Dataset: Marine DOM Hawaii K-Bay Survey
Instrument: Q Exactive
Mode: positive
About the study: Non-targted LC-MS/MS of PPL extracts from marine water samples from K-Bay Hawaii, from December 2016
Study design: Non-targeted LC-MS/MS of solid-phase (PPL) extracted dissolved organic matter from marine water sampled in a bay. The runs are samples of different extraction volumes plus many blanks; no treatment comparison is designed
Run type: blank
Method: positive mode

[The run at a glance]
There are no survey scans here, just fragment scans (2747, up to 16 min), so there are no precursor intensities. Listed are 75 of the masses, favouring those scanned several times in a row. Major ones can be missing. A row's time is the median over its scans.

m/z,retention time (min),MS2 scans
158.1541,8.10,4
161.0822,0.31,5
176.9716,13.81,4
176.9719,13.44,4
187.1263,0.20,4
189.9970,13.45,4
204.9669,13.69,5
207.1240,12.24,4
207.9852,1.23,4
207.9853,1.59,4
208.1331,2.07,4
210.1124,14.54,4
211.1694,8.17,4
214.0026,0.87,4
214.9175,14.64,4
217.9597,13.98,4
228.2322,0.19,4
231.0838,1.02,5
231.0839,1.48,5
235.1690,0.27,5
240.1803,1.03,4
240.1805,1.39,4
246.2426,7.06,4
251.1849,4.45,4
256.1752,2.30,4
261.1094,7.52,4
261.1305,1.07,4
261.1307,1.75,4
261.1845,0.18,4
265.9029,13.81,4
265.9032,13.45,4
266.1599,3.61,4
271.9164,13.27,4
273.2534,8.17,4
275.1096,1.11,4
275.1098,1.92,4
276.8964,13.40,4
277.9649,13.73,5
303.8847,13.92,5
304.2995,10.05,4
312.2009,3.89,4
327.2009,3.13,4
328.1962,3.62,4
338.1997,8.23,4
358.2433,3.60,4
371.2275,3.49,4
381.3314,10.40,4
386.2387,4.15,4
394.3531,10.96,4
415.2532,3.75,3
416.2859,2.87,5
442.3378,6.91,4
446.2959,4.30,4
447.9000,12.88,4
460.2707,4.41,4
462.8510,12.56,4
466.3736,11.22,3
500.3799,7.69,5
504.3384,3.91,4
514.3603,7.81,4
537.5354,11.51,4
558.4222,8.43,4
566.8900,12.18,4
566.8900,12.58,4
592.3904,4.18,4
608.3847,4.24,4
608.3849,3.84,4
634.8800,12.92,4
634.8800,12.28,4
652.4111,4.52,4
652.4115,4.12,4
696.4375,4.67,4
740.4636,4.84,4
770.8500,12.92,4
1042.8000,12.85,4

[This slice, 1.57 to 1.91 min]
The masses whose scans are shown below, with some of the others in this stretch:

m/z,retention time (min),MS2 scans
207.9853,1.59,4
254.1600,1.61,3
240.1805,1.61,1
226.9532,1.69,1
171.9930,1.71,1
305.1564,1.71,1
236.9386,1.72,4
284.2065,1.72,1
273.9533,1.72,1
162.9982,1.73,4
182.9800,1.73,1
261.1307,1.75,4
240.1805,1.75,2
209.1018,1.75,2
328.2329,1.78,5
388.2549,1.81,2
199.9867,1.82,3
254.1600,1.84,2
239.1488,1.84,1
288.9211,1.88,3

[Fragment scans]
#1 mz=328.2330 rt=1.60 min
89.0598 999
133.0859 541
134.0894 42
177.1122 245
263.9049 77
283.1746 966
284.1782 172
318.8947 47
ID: Tentatively CCOCCOCCOCCOCCOCCOCCO (C14H30O7, [M+NH4]+). (p = 0.61). Likely class: Organooxygen compounds.
Candidates for C14H30O7 [M+NH4]+, with the chance of each: 0.61 CCOCCOCCOCCOCCOCCOCCO; 0.39 something else
Peak formulas, by exact mass: 89.0598 C4H9O2+; 133.0859 C6H13O3+; 177.1122 C8H17O4+; 283.1746 C12H27O7+

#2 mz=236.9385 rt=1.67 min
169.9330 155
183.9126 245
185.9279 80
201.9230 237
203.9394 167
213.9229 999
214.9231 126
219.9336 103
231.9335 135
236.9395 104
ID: Likely inorganic or metal-containing ion. (p = 0.80)

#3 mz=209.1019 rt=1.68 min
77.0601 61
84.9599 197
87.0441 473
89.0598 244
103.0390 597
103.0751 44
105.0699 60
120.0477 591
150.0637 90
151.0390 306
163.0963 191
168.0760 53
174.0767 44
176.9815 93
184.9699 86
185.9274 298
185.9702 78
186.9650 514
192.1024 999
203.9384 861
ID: Best ion formula, uncertain: C8H17O6+. Some main peaks are unassigned, so the spectrum may be mixed.

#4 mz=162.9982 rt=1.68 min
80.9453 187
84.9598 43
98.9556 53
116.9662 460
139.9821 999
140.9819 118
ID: Likely inorganic or metal-containing ion. (p = 0.80)

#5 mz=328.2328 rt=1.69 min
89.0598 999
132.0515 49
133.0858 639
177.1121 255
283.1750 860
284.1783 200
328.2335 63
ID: Tentatively CCOCCOCCOCCOCCOCCOCCO (C14H30O7, [M+NH4]+). (p = 0.62). Likely class: Organooxygen compounds.
Candidates for C14H30O7 [M+NH4]+, with the chance of each: 0.62 CCOCCOCCOCCOCCOCCOCCO; 0.38 something else
Peak formulas, by exact mass: 89.0598 C4H9O2+; 133.0858 C6H13O3+; 177.1121 C8H17O4+; 283.1750 C12H27O7+; 328.2335 C14H34NO7+ precursor

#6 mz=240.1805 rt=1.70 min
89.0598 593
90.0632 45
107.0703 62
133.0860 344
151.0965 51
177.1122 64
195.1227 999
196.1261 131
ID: Likely 3,6,9,12-Tetraoxatetradecan-1-ol, CCOCCOCCOCCOCCO (C10H22O5, [M+NH4]+). (p = 0.73). Likely class: Organooxygen compounds.
Candidates for C10H22O5 [M+NH4]+, with the chance of each: 0.73 3,6,9,12-Tetraoxatetradecan-1-ol, CCOCCOCCOCCOCCO; 0.27 something else
Peak formulas, by exact mass: 89.0598 C4H9O2+; 107.0703 C4H11O3+ from *OCCOCCO; 151.0965 C6H15O4+ from *OCCOCCOCCO; 177.1122 C8H17O4+; 195.1227 C8H19O5+

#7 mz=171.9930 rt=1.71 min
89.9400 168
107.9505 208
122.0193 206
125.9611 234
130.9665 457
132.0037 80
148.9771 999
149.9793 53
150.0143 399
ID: Likely inorganic or metal-containing ion. (p = 0.80)

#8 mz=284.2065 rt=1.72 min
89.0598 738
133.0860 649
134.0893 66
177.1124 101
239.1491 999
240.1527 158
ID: Tentatively 3,6,9,12,15-Pentaoxaheptadecan-1-ol, CCOCCOCCOCCOCCOCCO (C12H26O6, [M+NH4]+). (p = 0.55). Likely class: Organooxygen compounds.
Candidates for C12H26O6 [M+NH4]+, with the chance of each: 0.55 3,6,9,12,15-Pentaoxaheptadecan-1-ol, CCOCCOCCOCCOCCOCCO; 0.45 something else
Peak formulas, by exact mass: 89.0598 C4H9O2+; 133.0860 C6H13O3+; 239.1491 C10H23O6+

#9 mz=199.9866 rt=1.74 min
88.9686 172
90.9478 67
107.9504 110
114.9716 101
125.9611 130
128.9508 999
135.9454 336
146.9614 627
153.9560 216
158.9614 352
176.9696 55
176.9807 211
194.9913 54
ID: Likely inorganic or metal-containing ion. (p = 0.80)

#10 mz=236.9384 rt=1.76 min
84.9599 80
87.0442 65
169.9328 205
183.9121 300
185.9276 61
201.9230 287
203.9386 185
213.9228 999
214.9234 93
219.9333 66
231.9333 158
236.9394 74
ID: Likely inorganic or metal-containing ion. (p = 0.80)

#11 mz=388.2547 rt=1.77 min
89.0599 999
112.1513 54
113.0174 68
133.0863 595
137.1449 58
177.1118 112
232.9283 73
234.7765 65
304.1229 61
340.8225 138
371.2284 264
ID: Likely Octaethylene glycol, OCCOCCOCCOCCOCCOCCOCCOCCO (C16H34O9, [M+NH4]+). (p = 0.88). Likely class: Organooxygen compounds.
Candidates for C16H34O9 [M+NH4]+, with the chance of each: 0.88 Octaethylene glycol, OCCOCCOCCOCCOCCOCCOCCOCCO; 0.12 something else
Peak formulas, by exact mass: 89.0599 C4H9O2+ from *CCOCCO; 133.0863 C6H13O3+ from *CCOCCOCCO; 177.1118 C8H17O4+ from *CCOCCOCCOCCO; 371.2284 C16H35O9+

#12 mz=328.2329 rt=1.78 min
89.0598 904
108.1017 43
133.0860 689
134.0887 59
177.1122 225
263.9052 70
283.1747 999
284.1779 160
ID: Tentatively CCOCCOCCOCCOCCOCCOCCO (C14H30O7, [M+NH4]+). (p = 0.62). Likely class: Organooxygen compounds.
Candidates for C14H30O7 [M+NH4]+, with the chance of each: 0.62 CCOCCOCCOCCOCCOCCOCCO; 0.38 something else
Peak formulas, by exact mass: 89.0598 C4H9O2+; 133.0860 C6H13O3+; 177.1122 C8H17O4+; 283.1747 C12H27O7+

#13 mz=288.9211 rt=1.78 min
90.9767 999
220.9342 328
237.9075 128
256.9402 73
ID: Likely inorganic or metal-containing ion. (p = 0.80)

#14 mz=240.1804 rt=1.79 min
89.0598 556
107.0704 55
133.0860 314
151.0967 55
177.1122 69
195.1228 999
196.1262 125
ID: Likely 3,6,9,12-Tetraoxatetradecan-1-ol, CCOCCOCCOCCOCCO (C10H22O5, [M+NH4]+). (p = 0.73). Likely class: Organooxygen compounds.
Candidates for C10H22O5 [M+NH4]+, with the chance of each: 0.73 3,6,9,12-Tetraoxatetradecan-1-ol, CCOCCOCCOCCOCCO; 0.27 something else
Peak formulas, by exact mass: 89.0598 C4H9O2+; 107.0704 C4H11O3+ from *OCCOCCO; 151.0967 C6H15O4+ from *OCCOCCOCCO; 177.1122 C8H17O4+; 195.1228 C8H19O5+

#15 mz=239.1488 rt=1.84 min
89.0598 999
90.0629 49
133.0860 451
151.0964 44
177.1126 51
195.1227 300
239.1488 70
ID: The ion is C10H23O6+. (p = 1.00). Likely class: Organooxygen compounds. May be an in-source fragment.
Peak formulas, by exact mass: 89.0598 C4H9O2+; 133.0860 C6H13O3+; 151.0964 C6H15O4+; 177.1126 C8H17O4+; 195.1227 C8H19O5+; 239.1488 C10H23O6+ precursor

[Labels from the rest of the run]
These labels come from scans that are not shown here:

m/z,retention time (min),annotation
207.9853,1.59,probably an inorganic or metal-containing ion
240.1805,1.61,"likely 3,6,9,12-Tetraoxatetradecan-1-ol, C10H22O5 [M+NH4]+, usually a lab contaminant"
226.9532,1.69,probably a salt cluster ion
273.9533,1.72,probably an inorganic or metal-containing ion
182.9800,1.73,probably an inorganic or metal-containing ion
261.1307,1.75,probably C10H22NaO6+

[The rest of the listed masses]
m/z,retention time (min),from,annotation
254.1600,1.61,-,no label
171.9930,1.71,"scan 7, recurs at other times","probably an inorganic or metal-containing ion (perhaps background, or a peak's tail)"
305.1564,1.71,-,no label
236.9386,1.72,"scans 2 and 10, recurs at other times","probably an inorganic or metal-containing ion (perhaps background, or a peak's tail)"
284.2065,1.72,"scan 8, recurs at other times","tentatively 3,6,9,12,15-Pentaoxaheptadecan-1-ol, C12H26O6 [M+NH4]+, usually a lab contaminant (perhaps background, or a peak's tail)"
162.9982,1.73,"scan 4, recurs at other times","probably an inorganic or metal-containing ion (perhaps background, or a peak's tail)"
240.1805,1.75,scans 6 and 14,"likely 3,6,9,12-Tetraoxatetradecan-1-ol, C10H22O5 [M+NH4]+, usually a lab contaminant"
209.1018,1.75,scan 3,tentatively C8H17O6+ (the spectrum may be mixed)
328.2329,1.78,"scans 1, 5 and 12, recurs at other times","tentatively CCOCCOCCOCCOCCOCCOCCO, C14H30O7 [M+NH4]+, usually a lab contaminant (perhaps background, or a peak's tail)"
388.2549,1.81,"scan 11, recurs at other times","likely Octaethylene glycol, C16H34O9 [M+NH4]+, usually a lab contaminant (perhaps background, or a peak's tail)"
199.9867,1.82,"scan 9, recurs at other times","probably an inorganic or metal-containing ion (perhaps background, or a peak's tail)"
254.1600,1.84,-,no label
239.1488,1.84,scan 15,C10H23O6+
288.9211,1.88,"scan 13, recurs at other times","probably an inorganic or metal-containing ion (perhaps background, or a peak's tail)"